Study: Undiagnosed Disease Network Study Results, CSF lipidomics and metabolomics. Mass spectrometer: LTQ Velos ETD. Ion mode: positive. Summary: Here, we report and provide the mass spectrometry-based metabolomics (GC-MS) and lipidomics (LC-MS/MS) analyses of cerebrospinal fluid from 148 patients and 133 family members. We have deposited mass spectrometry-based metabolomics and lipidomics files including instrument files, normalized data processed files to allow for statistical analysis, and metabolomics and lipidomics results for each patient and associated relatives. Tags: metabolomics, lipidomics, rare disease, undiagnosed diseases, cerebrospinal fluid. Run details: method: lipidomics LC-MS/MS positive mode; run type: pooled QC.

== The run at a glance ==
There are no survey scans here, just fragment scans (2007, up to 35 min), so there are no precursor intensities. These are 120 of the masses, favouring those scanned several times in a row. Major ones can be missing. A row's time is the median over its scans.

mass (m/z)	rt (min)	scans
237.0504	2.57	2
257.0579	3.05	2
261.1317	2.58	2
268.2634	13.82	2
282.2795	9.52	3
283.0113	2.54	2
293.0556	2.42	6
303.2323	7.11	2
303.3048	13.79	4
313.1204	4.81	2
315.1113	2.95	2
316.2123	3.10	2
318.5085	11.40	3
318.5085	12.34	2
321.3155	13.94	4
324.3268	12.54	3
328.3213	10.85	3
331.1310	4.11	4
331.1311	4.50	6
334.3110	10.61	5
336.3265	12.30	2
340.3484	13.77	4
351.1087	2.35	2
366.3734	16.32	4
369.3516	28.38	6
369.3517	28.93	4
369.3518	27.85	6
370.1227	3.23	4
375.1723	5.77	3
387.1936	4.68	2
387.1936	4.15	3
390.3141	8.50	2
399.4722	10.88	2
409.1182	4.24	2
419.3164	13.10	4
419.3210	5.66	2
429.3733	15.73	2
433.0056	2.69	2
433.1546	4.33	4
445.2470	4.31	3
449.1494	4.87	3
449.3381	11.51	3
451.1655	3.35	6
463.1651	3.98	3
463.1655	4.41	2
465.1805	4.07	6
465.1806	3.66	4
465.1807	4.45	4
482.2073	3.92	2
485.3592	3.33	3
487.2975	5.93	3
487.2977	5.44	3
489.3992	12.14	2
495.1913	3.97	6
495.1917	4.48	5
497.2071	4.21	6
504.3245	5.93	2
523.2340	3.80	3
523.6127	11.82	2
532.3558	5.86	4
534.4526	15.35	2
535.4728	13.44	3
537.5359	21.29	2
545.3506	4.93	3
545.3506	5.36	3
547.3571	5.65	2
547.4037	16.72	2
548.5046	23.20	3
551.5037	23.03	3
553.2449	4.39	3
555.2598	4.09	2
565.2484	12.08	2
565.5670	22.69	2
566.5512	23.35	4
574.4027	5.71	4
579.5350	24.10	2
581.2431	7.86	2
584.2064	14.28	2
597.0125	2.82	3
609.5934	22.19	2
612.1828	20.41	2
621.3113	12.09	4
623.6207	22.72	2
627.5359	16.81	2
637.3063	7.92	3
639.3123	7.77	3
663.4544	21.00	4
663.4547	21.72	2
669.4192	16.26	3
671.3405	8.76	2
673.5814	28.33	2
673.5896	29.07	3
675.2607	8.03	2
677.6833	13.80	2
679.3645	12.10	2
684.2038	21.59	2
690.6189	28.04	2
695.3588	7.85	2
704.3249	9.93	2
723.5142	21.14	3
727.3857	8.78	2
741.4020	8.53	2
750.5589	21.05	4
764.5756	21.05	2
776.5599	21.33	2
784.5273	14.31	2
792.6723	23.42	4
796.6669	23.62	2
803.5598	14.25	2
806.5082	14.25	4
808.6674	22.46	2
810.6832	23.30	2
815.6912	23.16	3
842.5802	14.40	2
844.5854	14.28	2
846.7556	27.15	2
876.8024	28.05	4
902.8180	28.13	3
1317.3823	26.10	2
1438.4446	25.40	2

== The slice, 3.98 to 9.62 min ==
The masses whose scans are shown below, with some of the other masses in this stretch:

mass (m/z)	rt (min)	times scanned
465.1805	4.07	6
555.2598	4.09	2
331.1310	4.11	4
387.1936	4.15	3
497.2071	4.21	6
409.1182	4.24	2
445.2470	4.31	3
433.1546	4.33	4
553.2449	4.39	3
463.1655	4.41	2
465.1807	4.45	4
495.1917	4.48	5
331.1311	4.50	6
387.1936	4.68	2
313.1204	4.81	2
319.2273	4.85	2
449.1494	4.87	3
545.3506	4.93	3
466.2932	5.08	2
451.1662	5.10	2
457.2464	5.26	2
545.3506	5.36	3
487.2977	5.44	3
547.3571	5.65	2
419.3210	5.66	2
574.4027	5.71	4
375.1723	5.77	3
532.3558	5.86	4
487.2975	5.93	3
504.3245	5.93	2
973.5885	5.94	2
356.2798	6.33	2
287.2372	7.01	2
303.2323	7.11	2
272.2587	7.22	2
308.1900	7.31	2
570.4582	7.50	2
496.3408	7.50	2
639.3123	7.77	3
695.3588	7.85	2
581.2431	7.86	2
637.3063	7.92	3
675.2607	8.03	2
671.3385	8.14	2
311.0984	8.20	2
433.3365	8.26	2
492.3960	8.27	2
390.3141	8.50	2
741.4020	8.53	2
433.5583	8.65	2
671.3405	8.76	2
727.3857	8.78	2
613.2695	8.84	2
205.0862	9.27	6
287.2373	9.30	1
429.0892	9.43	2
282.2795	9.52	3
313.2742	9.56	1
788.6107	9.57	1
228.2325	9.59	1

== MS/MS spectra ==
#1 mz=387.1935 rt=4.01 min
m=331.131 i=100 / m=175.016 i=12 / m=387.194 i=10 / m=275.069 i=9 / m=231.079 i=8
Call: Neutral losses: C4H8 to 331.131. Formula candidates: C19H32O6P+, score 0.61; C24H28NaO3+, score 0.10. If C19H32O6P+: fragments: 331.131 C15H24O6P+, 275.069 C11H16O6P+, 231.079 C10H16O4P+, 175.016 C6H8O4P+.

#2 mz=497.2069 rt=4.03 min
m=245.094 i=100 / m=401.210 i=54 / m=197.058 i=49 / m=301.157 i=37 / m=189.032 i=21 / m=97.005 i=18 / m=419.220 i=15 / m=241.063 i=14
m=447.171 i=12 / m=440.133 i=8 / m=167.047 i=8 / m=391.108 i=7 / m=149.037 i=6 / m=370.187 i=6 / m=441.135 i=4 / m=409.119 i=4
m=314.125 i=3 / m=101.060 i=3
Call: Tentative composition C21H39O9P2+.
Assigned peaks:
  447.171: C20H33O7P2+
  401.210: C20H34O6P+ (loss of CH5O3P)
  301.157: C15H26O4P+
  245.094: C11H18O4P+
  241.063: C11H14O4P+
  197.058: C6H14O5P+
  189.032: C7H10O4P+
  167.047: C5H12O4P+
  149.037: C5H10O3P+
  97.005: CH6O3P+

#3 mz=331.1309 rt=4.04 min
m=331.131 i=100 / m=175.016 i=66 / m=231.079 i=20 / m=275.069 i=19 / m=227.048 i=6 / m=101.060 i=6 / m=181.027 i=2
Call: Tentative composition C15H24O6P+.
Assigned peaks:
  331.131: C15H24O6P+ (precursor)
  275.069: C11H16O6P+ (loss of C4H8)
  231.079: C10H16O4P+
  227.048: C10H12O4P+
  175.016: C6H8O4P+
  101.060: C5H9O2+
Candidates for C15H23O6P [M+H]+, with the chance of each:
  CCCCOP(=O)(OCC1(CO)COC1)Oc1ccccc1 (in silico) (0.15)
  not listed (0.85)

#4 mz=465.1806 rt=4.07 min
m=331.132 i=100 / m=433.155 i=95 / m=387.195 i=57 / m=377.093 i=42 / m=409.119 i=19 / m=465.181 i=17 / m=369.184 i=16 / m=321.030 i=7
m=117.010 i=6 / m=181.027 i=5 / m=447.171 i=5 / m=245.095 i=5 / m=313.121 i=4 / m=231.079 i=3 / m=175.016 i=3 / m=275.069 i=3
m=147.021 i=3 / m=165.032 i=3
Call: Neutral losses: CH4O to 433.155, C4H8 to 409.119. Formula candidates: C20H35O8P2+, score 0.79. If right, neutral C20H34O8P2, [M+H]+. If C20H35O8P2+: assigned product ions: 447.171 C20H33O7P2+, 433.155 C19H31O7P2+, 409.119 C16H27O8P2+, 377.093 C15H23O7P2+, 369.184 C19H30O5P+, 321.030 C11H15O7P2+, 313.121 C15H22O5P+, 245.095 C11H18O4P+, 181.027 C5H10O5P+.

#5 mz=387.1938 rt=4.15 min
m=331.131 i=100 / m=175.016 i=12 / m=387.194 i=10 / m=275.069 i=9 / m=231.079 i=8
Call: Neutral losses: C4H8 to 331.131. Formula candidates: C19H32O6P+, score 0.58. If C19H32O6P+: assigned ions: 331.131 C15H24O6P+, 275.069 C11H16O6P+, 231.079 C10H16O4P+, 175.016 C6H8O4P+.

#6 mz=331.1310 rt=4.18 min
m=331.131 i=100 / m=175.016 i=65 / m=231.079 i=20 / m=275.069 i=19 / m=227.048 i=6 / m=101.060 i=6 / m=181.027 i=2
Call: Tentative composition C15H24O6P+.
Assigned peaks:
  331.131: C15H24O6P+ (precursor)
  275.069: C11H16O6P+ (loss of C4H8)
  231.079: C10H16O4P+
  227.048: C10H12O4P+
  175.016: C6H8O4P+
  101.060: C5H9O2+
Candidates for C15H23O6P [M+H]+, with the chance of each:
  CCCCOP(=O)(OCC1(CO)COC1)Oc1ccccc1 (in silico) (0.15)
  not listed (0.85)

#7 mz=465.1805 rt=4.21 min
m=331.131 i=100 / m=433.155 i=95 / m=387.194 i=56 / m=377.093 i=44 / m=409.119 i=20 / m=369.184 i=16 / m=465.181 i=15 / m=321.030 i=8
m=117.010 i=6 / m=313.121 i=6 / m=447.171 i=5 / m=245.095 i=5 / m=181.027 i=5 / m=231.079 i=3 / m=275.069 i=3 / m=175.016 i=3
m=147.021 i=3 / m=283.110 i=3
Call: Neutral losses: CH4O to 433.155, C4H8 to 409.119. Formula candidates: C20H35O8P2+, score 0.80. If right, neutral C20H34O8P2, [M+H]+. If C20H35O8P2+: fragments: 447.171 C20H33O7P2+, 433.155 C19H31O7P2+, 409.119 C16H27O8P2+, 377.093 C15H23O7P2+, 369.184 C19H30O5P+, 321.030 C11H15O7P2+, 313.121 C15H22O5P+, 245.095 C11H18O4P+, 181.027 C5H10O5P+.

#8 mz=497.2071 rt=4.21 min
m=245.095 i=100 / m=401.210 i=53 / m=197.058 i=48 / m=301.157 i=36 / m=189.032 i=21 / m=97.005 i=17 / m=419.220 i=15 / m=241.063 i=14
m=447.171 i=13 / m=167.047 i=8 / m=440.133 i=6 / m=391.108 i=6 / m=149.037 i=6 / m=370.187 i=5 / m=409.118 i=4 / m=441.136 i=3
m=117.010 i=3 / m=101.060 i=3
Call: Tentative composition C21H39O9P2+.
Assigned peaks:
  447.171: C20H33O7P2+
  401.210: C20H34O6P+ (loss of CH5O3P)
  301.157: C15H26O4P+
  245.095: C11H18O4P+
  241.063: C11H14O4P+
  197.058: C6H14O5P+
  189.032: C7H10O4P+
  167.047: C5H12O4P+
  149.037: C5H10O3P+
  97.005: CH6O3P+

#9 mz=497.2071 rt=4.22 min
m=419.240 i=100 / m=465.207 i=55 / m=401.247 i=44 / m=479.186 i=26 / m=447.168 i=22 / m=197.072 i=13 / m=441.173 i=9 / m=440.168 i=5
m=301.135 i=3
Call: Tentative composition C25H30ClN6O3+. This scan alone may not settle the call. Some main peaks are unassigned, so the spectrum may be mixed.

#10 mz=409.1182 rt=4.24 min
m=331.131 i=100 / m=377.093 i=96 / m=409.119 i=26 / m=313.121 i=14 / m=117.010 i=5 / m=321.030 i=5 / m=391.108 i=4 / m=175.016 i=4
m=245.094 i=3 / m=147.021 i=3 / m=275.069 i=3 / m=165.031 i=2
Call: Likely metal adduct ion.

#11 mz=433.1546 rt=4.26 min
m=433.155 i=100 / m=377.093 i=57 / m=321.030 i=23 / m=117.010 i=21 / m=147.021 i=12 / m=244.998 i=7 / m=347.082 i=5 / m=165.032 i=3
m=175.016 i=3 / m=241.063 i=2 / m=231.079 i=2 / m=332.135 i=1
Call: Tentative composition C19H31O7P2+.
Assigned peaks:
  433.155: C19H31O7P2+ (precursor)
  377.093: C15H23O7P2+ (loss of C4H8)
  347.082: C14H21O6P2+ (loss of C5H10O)
  321.030: C11H15O7P2+
  244.998: C5H11O7P2+
  175.016: C6H8O4P+
  165.032: C5H10O4P+
  147.021: C5H8O3P+
Candidates for C19H30O7P2 [M+H]+, with the chance of each:
  CC(C)(C)c1ccc(OP2(=O)OCC3(COP(=O)(O)C3)CO2)c(C(C)(C)C)c1 (in silico) (0.16)
  not listed (0.84)

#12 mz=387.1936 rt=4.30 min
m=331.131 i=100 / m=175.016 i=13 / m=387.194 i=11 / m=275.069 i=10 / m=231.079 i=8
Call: Neutral losses: C4H8 to 331.131. Formula candidates: C19H32O6P+, score 0.60; C24H28NaO3+, score 0.09. If right, neutral C19H31O6P, [M+H]+. If C19H32O6P+: fragments: 331.131 C15H24O6P+, 275.069 C11H16O6P+, 231.079 C10H16O4P+, 175.016 C6H8O4P+.

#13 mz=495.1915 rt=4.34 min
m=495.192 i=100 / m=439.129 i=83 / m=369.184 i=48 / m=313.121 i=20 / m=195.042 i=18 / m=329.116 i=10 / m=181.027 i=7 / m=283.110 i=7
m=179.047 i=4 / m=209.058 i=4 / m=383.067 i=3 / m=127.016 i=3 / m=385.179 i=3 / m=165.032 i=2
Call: Neutral losses: C4H8 to 439.129. Formula candidates: C21H37O9P2+, score 0.87. If right, neutral C21H36O9P2, [M+H]+. If C21H37O9P2+: assigned ions: 439.129 C17H29O9P2+, 383.067 C13H21O9P2+, 369.184 C19H30O5P+, 329.116 C15H22O6P+, 313.121 C15H22O5P+, 283.110 C14H20O4P+, 209.058 C7H14O5P+, 195.042 C6H12O5P+, 181.027 C5H10O5P+, 179.047 C6H12O4P+.

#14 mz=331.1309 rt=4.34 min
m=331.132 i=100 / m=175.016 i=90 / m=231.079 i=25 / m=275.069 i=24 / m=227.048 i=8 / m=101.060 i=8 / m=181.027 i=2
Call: Tentative composition C15H24O6P+.
Assigned peaks:
  331.132: C15H24O6P+ (precursor)
  275.069: C11H16O6P+ (loss of C4H8)
  231.079: C10H16O4P+
  227.048: C10H12O4P+
  175.016: C6H8O4P+
  101.060: C5H9O2+
Candidates for C15H23O6P [M+H]+, with the chance of each:
  CCCCOP(=O)(OCC1(CO)COC1)Oc1ccccc1 (in silico) (0.15)
  not listed (0.85)

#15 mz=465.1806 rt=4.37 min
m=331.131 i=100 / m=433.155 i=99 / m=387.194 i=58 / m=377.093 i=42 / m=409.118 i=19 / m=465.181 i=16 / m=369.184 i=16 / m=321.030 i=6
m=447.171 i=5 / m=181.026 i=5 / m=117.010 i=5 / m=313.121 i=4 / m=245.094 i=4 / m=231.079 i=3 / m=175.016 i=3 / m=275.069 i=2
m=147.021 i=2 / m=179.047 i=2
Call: Neutral losses: CH4O to 433.155, C4H8 to 409.118. Formula candidates: C20H35O8P2+, score 0.81. If right, neutral C20H34O8P2, [M+H]+. If C20H35O8P2+: assigned product ions: 447.171 C20H33O7P2+, 433.155 C19H31O7P2+, 409.118 C16H27O8P2+, 377.093 C15H23O7P2+, 369.184 C19H30O5P+, 321.030 C11H15O7P2+, 313.121 C15H22O5P+, 245.094 C11H18O4P+, 181.026 C5H10O5P+.

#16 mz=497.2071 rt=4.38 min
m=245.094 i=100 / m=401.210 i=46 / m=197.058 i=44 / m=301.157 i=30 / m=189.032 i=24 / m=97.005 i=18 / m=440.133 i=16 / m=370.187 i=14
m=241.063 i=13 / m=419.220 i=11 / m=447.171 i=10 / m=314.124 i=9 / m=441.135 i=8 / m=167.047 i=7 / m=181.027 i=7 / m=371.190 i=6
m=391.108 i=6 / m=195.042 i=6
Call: Tentative composition C21H39O9P2+.
Assigned peaks:
  447.171: C20H33O7P2+
  401.210: C20H34O6P+ (loss of CH5O3P)
  301.157: C15H26O4P+
  245.094: C11H18O4P+
  241.063: C11H14O4P+
  197.058: C6H14O5P+
  195.042: C6H12O5P+
  189.032: C7H10O4P+
  181.027: C5H10O5P+
  167.047: C5H12O4P+
  97.005: CH6O3P+

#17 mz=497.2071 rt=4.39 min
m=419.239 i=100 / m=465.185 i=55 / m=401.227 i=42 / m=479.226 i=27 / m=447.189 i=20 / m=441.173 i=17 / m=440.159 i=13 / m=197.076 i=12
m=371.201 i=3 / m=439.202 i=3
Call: Tentative composition C25H30ClN6O3+. This scan alone may not settle the call. Some main peaks are unassigned, so the spectrum may be mixed.

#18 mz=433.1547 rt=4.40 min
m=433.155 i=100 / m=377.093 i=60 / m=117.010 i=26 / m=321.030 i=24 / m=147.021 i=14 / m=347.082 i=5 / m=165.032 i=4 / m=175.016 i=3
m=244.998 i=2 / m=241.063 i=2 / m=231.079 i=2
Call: Tentative composition C19H31O7P2+.
Assigned peaks:
  433.155: C19H31O7P2+ (precursor)
  377.093: C15H23O7P2+ (loss of C4H8)
  347.082: C14H21O6P2+ (loss of C5H10O)
  321.030: C11H15O7P2+
  175.016: C6H8O4P+
  165.032: C5H10O4P+
  147.021: C5H8O3P+
Candidates for C19H30O7P2 [M+H]+, with the chance of each:
  CC(C)(C)c1ccc(OP2(=O)OCC3(COP(=O)(O)C3)CO2)c(C(C)(C)C)c1 (in silico) (0.16)
  not listed (0.84)

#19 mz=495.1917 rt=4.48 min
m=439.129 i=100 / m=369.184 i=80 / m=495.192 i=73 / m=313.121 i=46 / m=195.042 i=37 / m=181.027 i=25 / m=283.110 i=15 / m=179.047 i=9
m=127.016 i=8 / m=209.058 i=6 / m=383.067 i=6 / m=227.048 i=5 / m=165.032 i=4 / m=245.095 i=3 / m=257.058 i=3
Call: Neutral losses: C4H8 to 439.129. Formula candidates: C21H37O9P2+, score 0.83. If right, neutral C21H36O9P2, [M+H]+. If C21H37O9P2+: assigned product ions: 439.129 C17H29O9P2+, 383.067 C13H21O9P2+, 369.184 C19H30O5P+, 313.121 C15H22O5P+, 283.110 C14H20O4P+, 227.048 C10H12O4P+, 209.058 C7H14O5P+, 195.042 C6H12O5P+, 181.027 C5H10O5P+, 179.047 C6H12O4P+, 127.016 C2H8O4P+.

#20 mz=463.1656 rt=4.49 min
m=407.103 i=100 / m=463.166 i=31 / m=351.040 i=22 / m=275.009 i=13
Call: Neutral losses: C4H8 to 407.103. Formula candidates: C29H23N2O4+, score 0.54. If right, neutral C29H22N2O4, [M+H]+.

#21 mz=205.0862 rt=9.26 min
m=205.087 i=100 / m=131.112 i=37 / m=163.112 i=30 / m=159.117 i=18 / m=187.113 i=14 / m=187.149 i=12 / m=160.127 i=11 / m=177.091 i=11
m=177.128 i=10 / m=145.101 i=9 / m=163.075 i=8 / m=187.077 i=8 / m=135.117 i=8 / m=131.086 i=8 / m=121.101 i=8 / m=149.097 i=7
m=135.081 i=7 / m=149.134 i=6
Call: Tentative composition C12H13O3+. This scan alone may not settle the call.

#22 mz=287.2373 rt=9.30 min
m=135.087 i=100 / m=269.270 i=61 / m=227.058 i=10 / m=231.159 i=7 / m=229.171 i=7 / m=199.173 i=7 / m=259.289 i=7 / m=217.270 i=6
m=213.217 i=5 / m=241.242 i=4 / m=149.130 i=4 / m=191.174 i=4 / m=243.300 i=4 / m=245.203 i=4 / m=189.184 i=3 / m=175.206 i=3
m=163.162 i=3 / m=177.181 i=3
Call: Tentative composition C20H31O+. This scan alone may not settle the call.

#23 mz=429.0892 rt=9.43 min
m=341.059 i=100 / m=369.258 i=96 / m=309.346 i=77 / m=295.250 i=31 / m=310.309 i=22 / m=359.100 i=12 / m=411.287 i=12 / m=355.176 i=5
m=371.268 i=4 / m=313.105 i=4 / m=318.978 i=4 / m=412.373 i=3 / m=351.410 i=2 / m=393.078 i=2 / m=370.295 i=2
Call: Likely siloxane background ion. This scan alone may not settle the call.

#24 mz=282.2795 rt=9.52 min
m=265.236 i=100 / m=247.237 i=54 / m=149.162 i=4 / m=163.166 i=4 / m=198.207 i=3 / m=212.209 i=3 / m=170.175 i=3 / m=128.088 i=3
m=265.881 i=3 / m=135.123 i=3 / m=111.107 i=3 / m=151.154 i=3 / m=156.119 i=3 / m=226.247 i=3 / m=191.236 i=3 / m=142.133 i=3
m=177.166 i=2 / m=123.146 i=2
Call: Tentative composition C18H36NO+. Some main peaks are unassigned, so the spectrum may be mixed.

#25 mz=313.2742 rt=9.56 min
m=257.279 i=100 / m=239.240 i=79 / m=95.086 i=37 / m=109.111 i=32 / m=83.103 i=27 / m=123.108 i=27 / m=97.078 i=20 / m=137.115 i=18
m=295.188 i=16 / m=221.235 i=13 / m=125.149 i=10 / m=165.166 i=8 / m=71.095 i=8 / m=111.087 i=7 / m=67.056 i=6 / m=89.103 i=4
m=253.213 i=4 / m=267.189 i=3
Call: Tentative composition C19H37O3+. This scan alone may not settle the call.

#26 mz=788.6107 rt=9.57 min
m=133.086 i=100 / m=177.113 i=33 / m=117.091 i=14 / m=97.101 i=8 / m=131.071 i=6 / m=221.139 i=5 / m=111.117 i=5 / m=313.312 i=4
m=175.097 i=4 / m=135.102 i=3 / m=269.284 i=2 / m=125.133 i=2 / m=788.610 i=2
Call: Tentatively CCCCCCCCCCCCCCCCOCCOCCOCCOCCOCCOCCOCCOCCOCCOCCOCCOCCO or a related isomer (C40H82O13, [M+NH4]+). Likely class: Organooxygen compounds.
Assigned peaks:
  788.610: C40H86NO13+ (precursor)
  313.312: C20H41O2+
  221.139: C10H21O5+
  177.113: C8H17O4+
  175.097: C8H15O4+
  133.086: C6H13O3+
  131.071: C6H11O3+
  117.091: C6H13O2+
  111.117: C8H15+
  97.101: C7H13+

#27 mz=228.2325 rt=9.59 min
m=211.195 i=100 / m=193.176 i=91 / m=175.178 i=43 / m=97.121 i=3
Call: Tentative composition C14H30NO+. Some main peaks are unassigned, so the spectrum may be mixed.

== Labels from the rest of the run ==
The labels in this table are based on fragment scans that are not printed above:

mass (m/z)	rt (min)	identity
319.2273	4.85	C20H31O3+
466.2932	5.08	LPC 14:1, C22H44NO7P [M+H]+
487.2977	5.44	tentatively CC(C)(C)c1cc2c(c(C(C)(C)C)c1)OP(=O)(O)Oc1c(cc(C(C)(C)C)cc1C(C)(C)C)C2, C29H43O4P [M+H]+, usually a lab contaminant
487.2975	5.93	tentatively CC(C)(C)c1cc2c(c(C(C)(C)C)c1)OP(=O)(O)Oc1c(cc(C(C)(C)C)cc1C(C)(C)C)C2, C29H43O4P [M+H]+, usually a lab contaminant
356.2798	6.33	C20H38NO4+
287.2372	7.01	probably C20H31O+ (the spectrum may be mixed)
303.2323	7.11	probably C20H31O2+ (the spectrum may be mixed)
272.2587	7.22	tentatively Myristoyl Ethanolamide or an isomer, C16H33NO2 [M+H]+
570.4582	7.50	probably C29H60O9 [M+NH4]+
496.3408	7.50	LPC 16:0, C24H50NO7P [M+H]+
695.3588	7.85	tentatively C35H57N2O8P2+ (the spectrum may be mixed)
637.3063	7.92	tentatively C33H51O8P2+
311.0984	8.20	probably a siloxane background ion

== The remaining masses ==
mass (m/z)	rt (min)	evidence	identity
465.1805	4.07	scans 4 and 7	not assigned
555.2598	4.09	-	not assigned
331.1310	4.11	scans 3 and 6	tentatively C15H24O6P+
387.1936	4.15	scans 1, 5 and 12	not assigned
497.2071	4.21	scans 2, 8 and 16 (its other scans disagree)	tentatively C21H39O9P2+
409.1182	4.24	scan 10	probably a metal adduct ion
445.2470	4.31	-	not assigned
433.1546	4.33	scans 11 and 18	tentatively C19H31O7P2+
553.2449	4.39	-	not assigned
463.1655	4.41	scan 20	not assigned
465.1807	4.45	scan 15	not assigned
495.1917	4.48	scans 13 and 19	not assigned
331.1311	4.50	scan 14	tentatively C15H24O6P+
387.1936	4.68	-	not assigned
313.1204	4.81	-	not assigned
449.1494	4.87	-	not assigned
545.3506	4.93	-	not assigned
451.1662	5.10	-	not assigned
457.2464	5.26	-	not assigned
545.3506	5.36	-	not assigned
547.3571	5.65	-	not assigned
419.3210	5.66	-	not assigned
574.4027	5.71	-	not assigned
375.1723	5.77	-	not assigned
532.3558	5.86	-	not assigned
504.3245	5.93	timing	probably [M+NH4]+ of the molecule that gives 487.2975 (C29H43O4P), usually a lab contaminant
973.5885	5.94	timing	probably [2M+H]+ of the molecule that gives 487.2975 (C29H43O4P), usually a lab contaminant
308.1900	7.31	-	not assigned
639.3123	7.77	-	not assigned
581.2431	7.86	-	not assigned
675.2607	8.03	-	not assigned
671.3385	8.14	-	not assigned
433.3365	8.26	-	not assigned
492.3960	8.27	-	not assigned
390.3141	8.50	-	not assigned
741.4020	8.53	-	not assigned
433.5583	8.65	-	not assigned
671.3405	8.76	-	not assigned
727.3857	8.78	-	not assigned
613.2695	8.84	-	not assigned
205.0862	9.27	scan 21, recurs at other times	tentatively C12H13O3+ (perhaps background, or a peak's tail)
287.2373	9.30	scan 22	tentatively C20H31O+
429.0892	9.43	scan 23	probably a siloxane background ion
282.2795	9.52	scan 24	tentatively C18H36NO+ (the spectrum may be mixed)
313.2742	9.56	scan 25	tentatively C19H37O3+
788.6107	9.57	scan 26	tentatively CCCCCCCCCCCCCCCCOCCOCCOCCOCCOCCOCCOCCOCCOCCOCCOCCOCCO or an isomer, C40H82O13 [M+NH4]+, usually a lab contaminant
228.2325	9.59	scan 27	tentatively C14H30NO+ (the spectrum may be mixed)

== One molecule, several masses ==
- At 5.93 min, 3 masses probably come from one molecule, tentatively CC(C)(C)c1cc2c(c(C(C)(C)C)c1)OP(=O)(O)Oc1c(cc(C(C)(C)C)cc1C(C)(C)C)C2 (C29H43O4P), usually a lab contaminant: 487.2975 [M+H]+, 504.3245 [M+NH4]+ and 973.5885 [2M+H]+.